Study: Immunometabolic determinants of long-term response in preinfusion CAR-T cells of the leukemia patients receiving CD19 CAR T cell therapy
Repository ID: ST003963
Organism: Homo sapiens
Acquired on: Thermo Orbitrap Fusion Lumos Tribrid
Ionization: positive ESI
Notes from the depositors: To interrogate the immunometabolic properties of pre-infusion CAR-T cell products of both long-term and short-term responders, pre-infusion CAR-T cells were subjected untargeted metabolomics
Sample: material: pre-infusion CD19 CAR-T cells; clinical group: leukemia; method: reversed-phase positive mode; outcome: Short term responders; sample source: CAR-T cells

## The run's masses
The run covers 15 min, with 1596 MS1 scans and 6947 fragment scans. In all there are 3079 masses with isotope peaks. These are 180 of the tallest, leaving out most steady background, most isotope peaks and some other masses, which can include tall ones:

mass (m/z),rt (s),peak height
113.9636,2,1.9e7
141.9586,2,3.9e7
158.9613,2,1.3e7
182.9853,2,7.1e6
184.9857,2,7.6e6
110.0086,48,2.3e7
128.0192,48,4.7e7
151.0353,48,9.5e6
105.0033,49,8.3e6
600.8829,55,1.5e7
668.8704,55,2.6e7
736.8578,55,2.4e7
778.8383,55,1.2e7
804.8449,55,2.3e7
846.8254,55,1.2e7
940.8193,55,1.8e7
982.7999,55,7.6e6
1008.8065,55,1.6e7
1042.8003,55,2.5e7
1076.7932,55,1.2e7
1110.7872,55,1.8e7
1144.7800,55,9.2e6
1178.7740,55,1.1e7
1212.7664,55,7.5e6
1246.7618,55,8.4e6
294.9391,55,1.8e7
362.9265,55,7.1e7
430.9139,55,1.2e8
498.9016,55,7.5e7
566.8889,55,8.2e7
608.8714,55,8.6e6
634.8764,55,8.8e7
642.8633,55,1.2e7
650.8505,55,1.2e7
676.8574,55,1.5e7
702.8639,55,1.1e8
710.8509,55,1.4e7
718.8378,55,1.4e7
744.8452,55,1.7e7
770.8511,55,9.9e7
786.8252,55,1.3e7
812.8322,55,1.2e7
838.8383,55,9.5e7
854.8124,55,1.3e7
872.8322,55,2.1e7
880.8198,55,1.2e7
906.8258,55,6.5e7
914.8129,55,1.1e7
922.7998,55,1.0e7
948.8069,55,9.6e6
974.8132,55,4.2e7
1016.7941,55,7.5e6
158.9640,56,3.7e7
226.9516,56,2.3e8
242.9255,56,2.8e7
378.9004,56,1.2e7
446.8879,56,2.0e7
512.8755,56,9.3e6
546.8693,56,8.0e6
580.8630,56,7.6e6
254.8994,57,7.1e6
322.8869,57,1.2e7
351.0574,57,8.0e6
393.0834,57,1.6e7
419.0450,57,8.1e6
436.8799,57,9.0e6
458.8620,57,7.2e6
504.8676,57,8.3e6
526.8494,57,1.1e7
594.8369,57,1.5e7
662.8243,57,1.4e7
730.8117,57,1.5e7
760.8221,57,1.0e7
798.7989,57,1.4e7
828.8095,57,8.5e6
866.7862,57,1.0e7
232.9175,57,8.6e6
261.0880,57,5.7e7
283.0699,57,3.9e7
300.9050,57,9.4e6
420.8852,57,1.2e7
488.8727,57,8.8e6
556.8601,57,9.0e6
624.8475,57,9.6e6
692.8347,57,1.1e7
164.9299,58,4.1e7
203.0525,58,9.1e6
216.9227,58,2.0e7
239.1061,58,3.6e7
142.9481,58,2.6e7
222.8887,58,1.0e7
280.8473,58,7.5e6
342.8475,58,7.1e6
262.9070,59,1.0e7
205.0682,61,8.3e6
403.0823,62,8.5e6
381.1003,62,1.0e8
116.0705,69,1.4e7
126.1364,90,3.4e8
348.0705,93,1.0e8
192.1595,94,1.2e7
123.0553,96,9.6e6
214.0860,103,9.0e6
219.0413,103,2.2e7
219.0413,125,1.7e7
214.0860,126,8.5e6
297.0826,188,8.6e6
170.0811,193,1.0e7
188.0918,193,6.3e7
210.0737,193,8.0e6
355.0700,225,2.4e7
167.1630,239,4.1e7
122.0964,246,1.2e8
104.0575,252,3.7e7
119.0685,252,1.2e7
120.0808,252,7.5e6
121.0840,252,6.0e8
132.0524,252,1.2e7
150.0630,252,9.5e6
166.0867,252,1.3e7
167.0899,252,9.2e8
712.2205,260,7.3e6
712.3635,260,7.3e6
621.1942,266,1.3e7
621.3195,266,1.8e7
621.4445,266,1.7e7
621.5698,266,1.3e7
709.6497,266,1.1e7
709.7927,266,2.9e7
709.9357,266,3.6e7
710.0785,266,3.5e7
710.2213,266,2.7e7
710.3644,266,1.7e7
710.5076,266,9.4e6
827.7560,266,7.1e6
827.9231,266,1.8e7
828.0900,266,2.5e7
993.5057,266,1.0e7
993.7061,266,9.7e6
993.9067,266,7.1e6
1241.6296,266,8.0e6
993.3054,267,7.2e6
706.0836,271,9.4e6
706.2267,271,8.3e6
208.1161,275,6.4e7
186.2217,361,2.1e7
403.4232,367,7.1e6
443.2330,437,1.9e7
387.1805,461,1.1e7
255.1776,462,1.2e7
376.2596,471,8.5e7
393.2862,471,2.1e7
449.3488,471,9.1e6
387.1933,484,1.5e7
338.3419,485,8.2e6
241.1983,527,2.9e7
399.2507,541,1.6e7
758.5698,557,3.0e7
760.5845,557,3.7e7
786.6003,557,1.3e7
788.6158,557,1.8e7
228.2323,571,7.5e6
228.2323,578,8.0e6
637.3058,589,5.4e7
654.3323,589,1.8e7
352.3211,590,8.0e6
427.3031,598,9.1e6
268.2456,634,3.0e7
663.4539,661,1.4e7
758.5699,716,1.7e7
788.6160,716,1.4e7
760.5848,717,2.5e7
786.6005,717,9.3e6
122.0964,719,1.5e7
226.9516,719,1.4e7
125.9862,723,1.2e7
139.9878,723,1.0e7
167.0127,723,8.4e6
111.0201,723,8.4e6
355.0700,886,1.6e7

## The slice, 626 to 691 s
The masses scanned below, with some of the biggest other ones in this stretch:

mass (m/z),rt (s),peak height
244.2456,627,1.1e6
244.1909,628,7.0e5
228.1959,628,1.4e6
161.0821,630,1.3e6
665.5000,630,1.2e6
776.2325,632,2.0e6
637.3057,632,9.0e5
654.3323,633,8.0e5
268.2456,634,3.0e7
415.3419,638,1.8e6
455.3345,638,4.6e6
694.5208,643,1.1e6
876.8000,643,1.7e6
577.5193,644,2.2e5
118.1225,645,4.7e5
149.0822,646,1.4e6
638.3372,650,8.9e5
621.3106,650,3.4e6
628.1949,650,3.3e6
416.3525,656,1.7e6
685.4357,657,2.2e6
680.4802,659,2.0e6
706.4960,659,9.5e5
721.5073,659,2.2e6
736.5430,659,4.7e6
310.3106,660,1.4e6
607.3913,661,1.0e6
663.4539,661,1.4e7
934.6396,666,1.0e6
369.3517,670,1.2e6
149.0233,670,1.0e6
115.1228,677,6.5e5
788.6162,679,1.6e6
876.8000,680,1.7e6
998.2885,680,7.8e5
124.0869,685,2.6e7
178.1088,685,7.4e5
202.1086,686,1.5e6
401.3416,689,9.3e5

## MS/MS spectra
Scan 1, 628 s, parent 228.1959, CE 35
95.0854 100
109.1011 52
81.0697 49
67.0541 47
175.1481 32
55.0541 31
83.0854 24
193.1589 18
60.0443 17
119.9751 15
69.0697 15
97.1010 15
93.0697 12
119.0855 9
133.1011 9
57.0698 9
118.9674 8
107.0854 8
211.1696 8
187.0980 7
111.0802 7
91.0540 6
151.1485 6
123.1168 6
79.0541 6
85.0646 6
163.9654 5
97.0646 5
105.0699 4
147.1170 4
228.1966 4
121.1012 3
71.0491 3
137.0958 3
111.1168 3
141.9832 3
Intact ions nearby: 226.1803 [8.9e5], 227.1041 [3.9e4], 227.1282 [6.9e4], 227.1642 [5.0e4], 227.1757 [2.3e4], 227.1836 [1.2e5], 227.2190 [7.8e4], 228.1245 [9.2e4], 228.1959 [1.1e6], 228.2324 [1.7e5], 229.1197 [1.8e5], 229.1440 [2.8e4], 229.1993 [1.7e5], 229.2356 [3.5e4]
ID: The ion is C13H26NO2+.
Fragment ions: 55.0541 C4H7+ (loss of C9H19NO2); 57.0698 C4H9+ (loss of C9H17NO2); 60.0443 C2H6NO+ (loss of C11H20O); 67.0541 C5H7+ (loss of C8H19NO2); 69.0697 C5H9+ (loss of C8H17NO2); 79.0541 C6H7+; 81.0697 C6H9+ (loss of C7H17NO2); 83.0854 C6H11+ (loss of C7H15NO2); 85.0646 C5H9O+ (loss of C8H17NO); 91.0540 C7H7+; 93.0697 C7H9+; 95.0854 C7H11+ (loss of C6H15NO2); 97.0646 C6H9O+ (loss of C7H17NO); 97.1010 C7H13+ (loss of C6H13NO2); 105.0699 C8H9+; 107.0854 C8H11+; 109.1011 C8H13+ (loss of C5H13NO2); 111.0802 C7H11O+ (loss of C6H15NO); 119.0855 C9H11+; 123.1168 C9H15+ (loss of C4H11NO2); 133.1011 C10H13+; 151.1485 C11H19+ (loss of C2H7NO2); 175.1481 C13H19+ (loss of 2 H2O + NH3); 193.1589 C13H21O+ (loss of H2O + NH3); 211.1696 C13H23O2+ (loss of NH3); 228.1966 C13H26NO2+ (precursor)

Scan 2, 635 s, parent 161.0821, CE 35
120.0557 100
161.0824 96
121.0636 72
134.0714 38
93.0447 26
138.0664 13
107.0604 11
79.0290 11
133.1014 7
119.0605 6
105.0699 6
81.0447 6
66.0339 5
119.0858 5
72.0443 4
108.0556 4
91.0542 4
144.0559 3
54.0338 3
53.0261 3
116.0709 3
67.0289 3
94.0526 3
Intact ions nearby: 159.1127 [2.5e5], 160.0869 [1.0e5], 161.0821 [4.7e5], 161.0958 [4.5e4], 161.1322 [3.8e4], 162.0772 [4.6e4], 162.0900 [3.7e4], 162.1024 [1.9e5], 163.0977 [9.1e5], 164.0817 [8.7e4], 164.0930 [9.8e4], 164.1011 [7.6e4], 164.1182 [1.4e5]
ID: The ion is C8H9N4+.
Fragment ions: 66.0339 C4H4N+ (loss of C4H5N3); 79.0290 C4H3N2+ (loss of C4H6N2); 81.0447 C4H5N2+ (loss of C4H4N2); 93.0447 C5H5N2+ (loss of C3H4N2); 107.0604 C6H7N2+ (loss of C2H2N2); 119.0605 C7H7N2+ (loss of CH2N2); 120.0557 C6H6N3+ (loss of C2H3N); 121.0636 C6H7N3+•; 134.0714 C7H8N3+ (loss of HCN); 161.0824 C8H9N4+ (precursor)

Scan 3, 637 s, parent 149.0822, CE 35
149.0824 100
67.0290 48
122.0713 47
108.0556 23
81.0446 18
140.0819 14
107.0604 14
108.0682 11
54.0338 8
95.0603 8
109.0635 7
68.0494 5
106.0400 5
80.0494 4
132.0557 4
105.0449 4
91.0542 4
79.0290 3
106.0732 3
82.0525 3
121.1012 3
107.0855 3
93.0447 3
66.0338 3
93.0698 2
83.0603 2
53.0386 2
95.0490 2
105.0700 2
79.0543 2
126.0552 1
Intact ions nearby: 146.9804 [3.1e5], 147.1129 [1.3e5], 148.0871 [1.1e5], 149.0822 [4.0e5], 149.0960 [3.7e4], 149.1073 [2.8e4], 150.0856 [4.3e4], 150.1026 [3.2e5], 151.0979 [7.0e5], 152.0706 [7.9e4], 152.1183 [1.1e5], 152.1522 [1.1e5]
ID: The ion is C7H9N4+.
Fragment ions: 54.0338 C3H4N+ (loss of C4H5N3); 66.0338 C4H4N+ (loss of C3H5N3); 67.0290 C3H3N2+ (loss of C4H6N2); 68.0494 C4H6N+ (loss of C3H3N3); 79.0290 C4H3N2+ (loss of C3H6N2); 80.0494 C5H6N+ (loss of C2H3N3); 81.0446 C4H5N2+ (loss of C3H4N2); 93.0447 C5H5N2+ (loss of C2H4N2); 95.0603 C5H7N2+ (loss of C2H2N2); 105.0449 C6H5N2+ (loss of CH4N2); 106.0400 C5H4N3+ (loss of C2H5N); 107.0604 C6H7N2+ (loss of CH2N2); 108.0556 C5H6N3+ (loss of C2H3N); 108.0682 C6H8N2+•; 109.0635 C5H7N3+•; 122.0713 C6H8N3+ (loss of HCN); 132.0557 C7H6N3+ (loss of NH3); 149.0824 C7H9N4+ (precursor)

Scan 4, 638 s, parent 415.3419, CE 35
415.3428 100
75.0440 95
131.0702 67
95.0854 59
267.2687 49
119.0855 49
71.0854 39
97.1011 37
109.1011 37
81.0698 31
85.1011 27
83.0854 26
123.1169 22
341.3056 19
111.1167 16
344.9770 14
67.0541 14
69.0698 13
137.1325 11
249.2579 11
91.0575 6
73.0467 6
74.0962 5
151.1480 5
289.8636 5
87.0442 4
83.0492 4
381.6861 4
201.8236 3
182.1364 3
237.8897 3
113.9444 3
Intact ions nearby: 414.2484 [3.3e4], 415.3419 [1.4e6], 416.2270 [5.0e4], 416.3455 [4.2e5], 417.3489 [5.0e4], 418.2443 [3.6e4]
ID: Likely formula C24H46O5 ([M+H]+, ion C24H47O5+).
Fragment ions: 67.0541 C5H7+; 69.0698 C5H9+; 71.0854 C5H11+; 75.0440 C3H7O2+; 81.0698 C6H9+; 83.0854 C6H11+; 85.1011 C6H13+; 87.0442 C4H7O2+; 95.0854 C7H11+; 97.1011 C7H13+; 109.1011 C8H13+; 111.1167 C8H15+; 119.0855 C9H11+; 123.1169 C9H15+; 131.0702 C6H11O3+; 137.1325 C10H17+; 151.1480 C11H19+; 249.2579 C18H33+ (loss of C6H14O5); 267.2687 C18H35O+ (loss of C6H12O4); 341.3056 C21H41O3+ (loss of C3H6O2); 415.3428 C24H47O5+ (precursor)

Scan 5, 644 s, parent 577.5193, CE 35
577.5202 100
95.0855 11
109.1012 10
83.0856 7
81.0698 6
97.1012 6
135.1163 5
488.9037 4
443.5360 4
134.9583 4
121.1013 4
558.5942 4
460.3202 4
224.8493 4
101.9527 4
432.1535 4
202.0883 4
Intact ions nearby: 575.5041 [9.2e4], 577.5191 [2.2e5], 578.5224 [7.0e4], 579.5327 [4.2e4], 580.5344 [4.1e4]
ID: The ion is C37H69O4+.
Fragment ions: 81.0698 C6H9+; 83.0856 C6H11+; 95.0855 C7H11+; 97.1012 C7H13+; 109.1012 C8H13+; 121.1013 C9H13+; 135.1163 C10H15+; 577.5202 C37H69O4+ (precursor)

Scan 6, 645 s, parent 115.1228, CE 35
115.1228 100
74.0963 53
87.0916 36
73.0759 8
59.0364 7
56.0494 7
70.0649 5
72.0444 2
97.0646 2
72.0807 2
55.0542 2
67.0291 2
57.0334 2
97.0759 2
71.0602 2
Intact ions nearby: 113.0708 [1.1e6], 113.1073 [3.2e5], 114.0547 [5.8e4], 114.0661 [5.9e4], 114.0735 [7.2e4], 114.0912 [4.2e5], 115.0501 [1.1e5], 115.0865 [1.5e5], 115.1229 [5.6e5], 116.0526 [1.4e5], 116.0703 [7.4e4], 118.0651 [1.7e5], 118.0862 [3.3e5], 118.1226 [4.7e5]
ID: The ion is C6H15N2+.
Fragment ions: 55.0542 C4H7+ (loss of C2H8N2); 56.0494 C3H6N+ (loss of C3H9N); 70.0649 C4H8N+ (loss of C2H7N); 72.0807 C4H10N+ (loss of C2H5N); 73.0759 C3H9N2+ (loss of C3H6); 74.0963 C4H12N+ (loss of C2H3N); 87.0916 C4H11N2+ (loss of C2H4); 115.1228 C6H15N2+ (precursor)

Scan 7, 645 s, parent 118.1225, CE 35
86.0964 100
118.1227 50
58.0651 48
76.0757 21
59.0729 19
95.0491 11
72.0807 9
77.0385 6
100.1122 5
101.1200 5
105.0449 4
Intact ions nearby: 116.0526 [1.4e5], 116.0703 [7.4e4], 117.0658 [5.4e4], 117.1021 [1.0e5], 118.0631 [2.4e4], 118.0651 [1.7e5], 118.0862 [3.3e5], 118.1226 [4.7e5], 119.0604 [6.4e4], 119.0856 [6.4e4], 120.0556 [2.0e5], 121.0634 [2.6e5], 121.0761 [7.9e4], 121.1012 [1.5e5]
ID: The ion is C6H16NO+.
Fragment ions: 58.0651 C3H8N+ (loss of C3H8O); 72.0807 C4H10N+ (loss of C2H6O); 76.0757 C3H10NO+ (loss of C3H6); 86.0964 C5H12N+ (loss of CH4O); 100.1122 C6H14N+ (loss of H2O); 118.1227 C6H16NO+ (precursor)

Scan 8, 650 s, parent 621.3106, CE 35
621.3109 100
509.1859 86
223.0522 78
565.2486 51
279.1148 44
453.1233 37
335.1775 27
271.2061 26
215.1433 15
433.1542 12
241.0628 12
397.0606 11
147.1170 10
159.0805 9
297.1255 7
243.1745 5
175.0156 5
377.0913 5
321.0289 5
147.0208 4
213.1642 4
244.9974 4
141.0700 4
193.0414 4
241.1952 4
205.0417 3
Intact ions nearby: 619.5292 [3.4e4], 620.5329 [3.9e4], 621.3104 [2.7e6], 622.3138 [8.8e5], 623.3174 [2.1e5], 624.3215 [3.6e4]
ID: Likely formula C33H50O7P2 ([M+H]+, ion C33H51O7P2+). Class: Benzene and substituted derivatives.
Fragment ions: 141.0700 C11H9+; 147.0208 C5H8O3P+; 147.1170 C11H15+; 159.0805 C11H11O+; 175.0156 C6H8O4P+; 213.1642 C16H21+; 215.1433 C15H19O+; 223.0522 C11H12O3P+; 241.0628 C11H14O4P+; 241.1952 C18H25+; 243.1745 C17H23O+; 244.9974 C5H11O7P2+; 271.2061 C19H27O+; 279.1148 C15H20O3P+; 297.1255 C15H22O4P+; 321.0289 C11H15O7P2+; 335.1775 C19H28O3P+; 377.0913 C15H23O7P2+; 397.0606 C17H19O7P2+; 433.1542 C19H31O7P2+ (loss of C14H20); 453.1233 C21H27O7P2+ (loss of C12H24); 509.1859 C25H35O7P2+ (loss of C8H16); 565.2486 C29H43O7P2+ (loss of C4H8); 621.3109 C33H51O7P2+ (precursor)

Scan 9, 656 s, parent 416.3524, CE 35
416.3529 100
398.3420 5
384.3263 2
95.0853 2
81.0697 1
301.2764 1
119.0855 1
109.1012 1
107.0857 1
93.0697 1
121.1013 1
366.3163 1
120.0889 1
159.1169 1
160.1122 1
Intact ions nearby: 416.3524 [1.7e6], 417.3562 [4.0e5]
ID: The ion is C27H46NO2+.
Chance of each structure for C27H45NO2 [M+H]+: Hupehenine, CC1CCC2C(C)C3CCC4C(CC5C4CC(O)C4CC(O)CCC45C)C3CN2C1, p=0.12; CC1=C2CC3C(CCC4CC(C)CCC43C)C2CCCC2C(CC(C)CN2O)OC1, p=0.07; CC1CCC2C(C)C3CCC4C(CC5C4CCC4CC(O)CCC45C)C3C[N+]2([O-])C1 (in silico), p=0.07; CC(C)CCCC(C)C1CCC2C3CC(=NO)C4=CC(O)CCC4(C)C3CCC12C, p=0.06; COC1CCC2(C)C(CCC3C4CCCC5NCC(C)CC5OCC(C)=C4CC32)C1, p=0.04; none of these, p=0.64
Fragment ions: 81.0697 C6H9+; 93.0697 C7H9+; 95.0853 C7H11+; 107.0857 C8H11+; 109.1012 C8H13+; 119.0855 C9H11+; 121.1013 C9H13+; 159.1169 C12H15+; 160.1122 C11H14N+; 301.2764 C21H35N+•; 366.3163 C26H40N+; 384.3263 C26H42NO+ (loss of CH4O); 398.3420 C27H44NO+ (loss of H2O); 416.3529 C27H46NO2+ (precursor)

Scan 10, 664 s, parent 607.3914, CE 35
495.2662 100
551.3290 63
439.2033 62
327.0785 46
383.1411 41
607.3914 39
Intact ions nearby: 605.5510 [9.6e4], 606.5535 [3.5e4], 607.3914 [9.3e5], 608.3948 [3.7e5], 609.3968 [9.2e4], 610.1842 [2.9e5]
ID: Likely formula C38H55O4P ([M+H]+, ion C38H56O4P+). Class: Organic phosphoric acids and derivatives.
Chance of each structure for C38H55O4P [M+H]+: CC(C)(C)c1ccc(OP(=O)(Oc2ccc(C(C)(C)C)cc2C(C)(C)C)Oc2ccc(C(C)(C)C)cc2C(C)(C)C)cc1 (in silico), p=0.15; (2-tert-butylphenyl) bis(2,4-ditert-butylphenyl) phosphate, CC(C)(C)c1ccc(OP(=O)(Oc2ccccc2C(C)(C)C)Oc2ccc(C(C)(C)C)cc2C(C)(C)C)c(C(C)(C)C)c1, p=0.14; none of these, p=0.71
Fragment ions: 327.0785 C18H16O4P+; 383.1411 C22H24O4P+; 439.2033 C26H32O4P+ (loss of C12H24); 495.2662 C30H40O4P+ (loss of C8H16); 551.3290 C34H48O4P+ (loss of C4H8); 607.3914 C38H56O4P+ (precursor)

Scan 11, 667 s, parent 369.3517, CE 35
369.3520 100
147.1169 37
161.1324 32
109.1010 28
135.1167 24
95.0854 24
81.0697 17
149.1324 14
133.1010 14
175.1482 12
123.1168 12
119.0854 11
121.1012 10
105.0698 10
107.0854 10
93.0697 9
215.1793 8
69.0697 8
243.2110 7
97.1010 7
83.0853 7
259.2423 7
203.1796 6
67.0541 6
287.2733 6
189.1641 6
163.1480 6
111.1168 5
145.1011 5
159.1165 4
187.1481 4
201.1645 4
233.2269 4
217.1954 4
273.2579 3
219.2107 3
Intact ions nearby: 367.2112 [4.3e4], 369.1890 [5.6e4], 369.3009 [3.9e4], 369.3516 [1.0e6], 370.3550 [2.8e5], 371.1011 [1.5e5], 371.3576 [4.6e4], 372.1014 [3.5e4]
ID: The ion is C27H45+.
Fragment ions: 67.0541 C5H7+; 69.0697 C5H9+; 81.0697 C6H9+; 83.0853 C6H11+; 93.0697 C7H9+; 95.0854 C7H11+; 97.1010 C7H13+; 105.0698 C8H9+; 107.0854 C8H11+; 109.1010 C8H13+; 111.1168 C8H15+; 119.0854 C9H11+; 121.1012 C9H13+; 123.1168 C9H15+; 133.1010 C10H13+; 135.1167 C10H15+; 145.1011 C11H13+; 147.1169 C11H15+; 149.1324 C11H17+; 159.1165 C12H15+; 161.1324 C12H17+; 163.1480 C12H19+; 175.1482 C13H19+ (loss of C14H26); 187.1481 C14H19+ (loss of C13H26); 189.1641 C14H21+ (loss of C13H24); 201.1645 C15H21+ (loss of C12H24); 203.1796 C15H23+ (loss of C12H22); 215.1793 C16H23+ (loss of C11H22); 217.1954 C16H25+ (loss of C11H20); 219.2107 C16H27+ (loss of C11H18); 233.2269 C17H29+ (loss of C10H16); 243.2110 C18H27+ (loss of C9H18); 259.2423 C19H31+ (loss of C8H14); 273.2579 C20H33+ (loss of C7H12); 287.2733 C21H35+ (loss of C6H10); 369.3520 C27H45+ (precursor)

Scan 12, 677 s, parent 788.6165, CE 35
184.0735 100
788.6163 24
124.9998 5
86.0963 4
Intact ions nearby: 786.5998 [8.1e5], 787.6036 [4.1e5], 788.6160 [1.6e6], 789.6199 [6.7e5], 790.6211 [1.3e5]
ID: Lipid PC 36:1 (C44H86NO8P, [M+H]+); chains and positions are not fixed.
Fragment ions: 124.9998 C2H6O4P+; 184.0735 C5H15NO4P+; 788.6163 C44H87NO8P+ (precursor)

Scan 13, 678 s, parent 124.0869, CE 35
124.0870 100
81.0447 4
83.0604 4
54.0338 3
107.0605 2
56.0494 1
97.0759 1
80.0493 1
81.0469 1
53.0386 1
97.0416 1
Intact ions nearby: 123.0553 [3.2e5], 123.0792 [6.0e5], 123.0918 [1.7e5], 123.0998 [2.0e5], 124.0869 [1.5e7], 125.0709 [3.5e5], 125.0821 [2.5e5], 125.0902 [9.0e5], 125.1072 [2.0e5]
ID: The ion is C6H10N3+.
Fragment ions: 53.0386 C4H5+ (loss of C2H5N3); 54.0338 C3H4N+ (loss of C3H6N2); 56.0494 C3H6N+ (loss of C3H4N2); 80.0493 C5H6N+ (loss of CH4N2); 81.0447 C4H5N2+ (loss of C2H5N); 83.0604 C4H7N2+ (loss of C2H3N); 97.0759 C5H9N2+ (loss of HCN); 107.0605 C6H7N2+ (loss of NH3); 124.0870 C6H10N3+ (precursor)

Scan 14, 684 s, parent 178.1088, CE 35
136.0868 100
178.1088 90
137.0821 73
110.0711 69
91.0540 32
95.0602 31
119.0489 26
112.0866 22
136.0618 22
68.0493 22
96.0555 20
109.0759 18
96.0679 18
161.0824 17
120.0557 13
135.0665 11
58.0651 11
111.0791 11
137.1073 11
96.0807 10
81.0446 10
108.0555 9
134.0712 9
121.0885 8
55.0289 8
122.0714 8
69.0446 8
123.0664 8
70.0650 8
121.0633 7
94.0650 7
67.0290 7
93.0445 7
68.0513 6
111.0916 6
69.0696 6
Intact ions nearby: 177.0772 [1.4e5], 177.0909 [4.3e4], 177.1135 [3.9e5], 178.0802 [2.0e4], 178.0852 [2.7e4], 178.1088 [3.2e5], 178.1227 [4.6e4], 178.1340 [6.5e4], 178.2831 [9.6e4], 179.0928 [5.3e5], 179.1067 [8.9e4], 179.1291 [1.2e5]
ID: The ion is C8H12N5+.
Fragment ions: 55.0289 C2H3N2+ (loss of C6H9N3); 58.0651 C3H8N+ (loss of C5H4N4); 67.0290 C3H3N2+ (loss of C5H9N3); 68.0493 C4H6N+ (loss of C4H6N4); 69.0446 C3H5N2+ (loss of C5H7N3); 69.0696 C5H9+ (loss of C3H3N5); 70.0650 C4H8N+ (loss of C4H4N4); 81.0446 C4H5N2+ (loss of C4H7N3); 93.0445 C5H5N2+ (loss of C3H7N3); 94.0650 C6H8N+ (loss of C2H4N4); 95.0602 C5H7N2+ (loss of C3H5N3); 96.0555 C4H6N3+ (loss of C4H6N2); 96.0807 C6H10N+ (loss of C2H2N4); 108.0555 C5H6N3+ (loss of C3H6N2); 109.0759 C6H9N2+ (loss of C2H3N3); 110.0711 C5H8N3+ (loss of C3H4N2); 111.0916 C6H11N2+ (loss of C2HN3); 112.0866 C5H10N3+ (loss of C3H2N2); 120.0557 C6H6N3+ (loss of C2H6N2); 122.0714 C6H8N3+ (loss of C2H4N2); 123.0664 C5H7N4+ (loss of C3H5N); 134.0712 C7H8N3+ (loss of CH4N2); 135.0665 C6H7N4+ (loss of C2H5N); 136.0618 C5H6N5+ (loss of C3H6); 136.0868 C7H10N3+ (loss of CH2N2); 137.0821 C6H9N4+ (loss of C2H3N); 161.0824 C8H9N4+ (loss of NH3); 178.1088 C8H12N5+ (precursor)

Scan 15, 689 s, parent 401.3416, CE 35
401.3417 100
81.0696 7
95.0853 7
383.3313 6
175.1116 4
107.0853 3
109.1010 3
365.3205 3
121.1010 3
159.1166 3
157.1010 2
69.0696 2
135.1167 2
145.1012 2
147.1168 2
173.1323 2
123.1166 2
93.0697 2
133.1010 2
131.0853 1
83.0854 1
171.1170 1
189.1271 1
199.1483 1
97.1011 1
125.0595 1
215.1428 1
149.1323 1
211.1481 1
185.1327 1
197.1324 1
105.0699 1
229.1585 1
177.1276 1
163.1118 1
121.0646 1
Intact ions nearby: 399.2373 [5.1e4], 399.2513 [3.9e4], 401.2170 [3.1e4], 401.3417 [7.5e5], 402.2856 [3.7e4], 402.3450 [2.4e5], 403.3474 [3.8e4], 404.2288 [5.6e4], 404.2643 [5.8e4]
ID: Neutral formula C27H44O2 ([M+H]+); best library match 7-Oxocholesterol, SMILES CC(C)CCCC(C)C1CCC2C3C(=O)C=C4CC(O)CCC4(C)C3CCC12C. The isomer Calcidiol (C=C1CCC(O)CC1=CC=C1CCCC2(C)C1CCC2C(C)CCCC(C)(C)O) fits about as well.
Fragment ions: 69.0696 C5H9+; 81.0696 C6H9+; 83.0854 C6H11+; 93.0697 C7H9+; 95.0853 C7H11+; 105.0699 C8H9+; 107.0853 C8H11+; 109.1010 C8H13+; 121.1010 C9H13+; 123.1166 C9H15+; 131.0853 C10H11+; 133.1010 C10H13+; 135.1167 C10H15+; 145.1012 C11H13+; 147.1168 C11H15+; 149.1323 C11H17+; 157.1010 C12H13+; 159.1166 C12H15+; 163.1118 C11H15O+; 171.1170 C13H15+; 173.1323 C13H17+; 175.1116 C12H15O+; 177.1276 C12H17O+; 185.1327 C14H17+; 189.1271 C13H17O+; 197.1324 C15H17+; 199.1483 C15H19+; 211.1481 C16H19+; 215.1428 C15H19O+ (loss of C12H26O); 229.1585 C16H21O+ (loss of C11H24O); 365.3205 C27H41+ (loss of 2 H2O); 383.3313 C27H43O+ (loss of H2O); 401.3417 C27H45O2+ (precursor)

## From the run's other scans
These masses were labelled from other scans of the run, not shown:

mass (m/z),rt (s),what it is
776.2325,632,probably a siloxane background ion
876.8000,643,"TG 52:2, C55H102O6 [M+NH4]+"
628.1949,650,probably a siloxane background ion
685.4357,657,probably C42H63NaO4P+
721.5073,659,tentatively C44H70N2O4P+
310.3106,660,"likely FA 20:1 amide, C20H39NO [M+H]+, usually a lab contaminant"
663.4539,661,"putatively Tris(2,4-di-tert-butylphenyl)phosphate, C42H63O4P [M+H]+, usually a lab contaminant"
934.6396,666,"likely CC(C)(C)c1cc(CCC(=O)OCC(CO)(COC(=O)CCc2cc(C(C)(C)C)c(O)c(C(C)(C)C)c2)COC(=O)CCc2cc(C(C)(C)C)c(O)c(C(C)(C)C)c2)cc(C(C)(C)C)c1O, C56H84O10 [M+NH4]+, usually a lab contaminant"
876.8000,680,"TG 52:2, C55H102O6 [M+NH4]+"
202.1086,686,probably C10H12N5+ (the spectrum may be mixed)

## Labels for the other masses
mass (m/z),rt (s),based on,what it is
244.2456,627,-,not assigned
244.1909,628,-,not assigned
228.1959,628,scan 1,C13H26NO2+
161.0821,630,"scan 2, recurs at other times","C8H9N4+ (perhaps background, or a peak's tail)"
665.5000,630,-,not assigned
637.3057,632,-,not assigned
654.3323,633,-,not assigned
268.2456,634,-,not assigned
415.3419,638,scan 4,probably C24H46O5 [M+H]+
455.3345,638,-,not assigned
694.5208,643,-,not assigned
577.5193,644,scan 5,C37H69O4+
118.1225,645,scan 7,C6H16NO+
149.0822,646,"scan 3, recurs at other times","C7H9N4+ (perhaps background, or a peak's tail)"
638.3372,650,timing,probably [M+NH4]+ of the molecule that gives 621.3106 (C33H50O7P2)
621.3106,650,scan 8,probably C33H50O7P2 [M+H]+
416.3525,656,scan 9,C27H46NO2+
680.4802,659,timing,"probably [M+NH4]+ of the molecule that gives 663.4539 (putatively Tris(2,4-di-tert-butylphenyl)phosphate), usually a lab contaminant"
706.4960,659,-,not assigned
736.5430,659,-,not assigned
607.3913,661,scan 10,probably C38H55O4P [M+H]+
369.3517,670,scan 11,C27H45+
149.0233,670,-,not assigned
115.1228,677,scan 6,C6H15N2+
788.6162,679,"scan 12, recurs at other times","PC 36:1, C44H86NO8P [M+H]+ (perhaps background, or a peak's tail)"
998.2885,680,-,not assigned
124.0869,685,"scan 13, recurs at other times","C6H10N3+ (perhaps background, or a peak's tail)"
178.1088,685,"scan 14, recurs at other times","C8H12N5+ (perhaps background, or a peak's tail)"
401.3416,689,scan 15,"putatively 7-Oxocholesterol or an isomer, C27H44O2 [M+H]+"

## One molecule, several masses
- At 650 s, 2 masses probably come from one molecule, C33H50O7P2: 621.3106 [M+H]+ and 638.3372 [M+NH4]+.
- At 661 s, 2 masses probably come from one molecule, putatively Tris(2,4-di-tert-butylphenyl)phosphate (C42H63O4P), usually a lab contaminant: 663.4539 [M+H]+ and 680.4802 [M+NH4]+.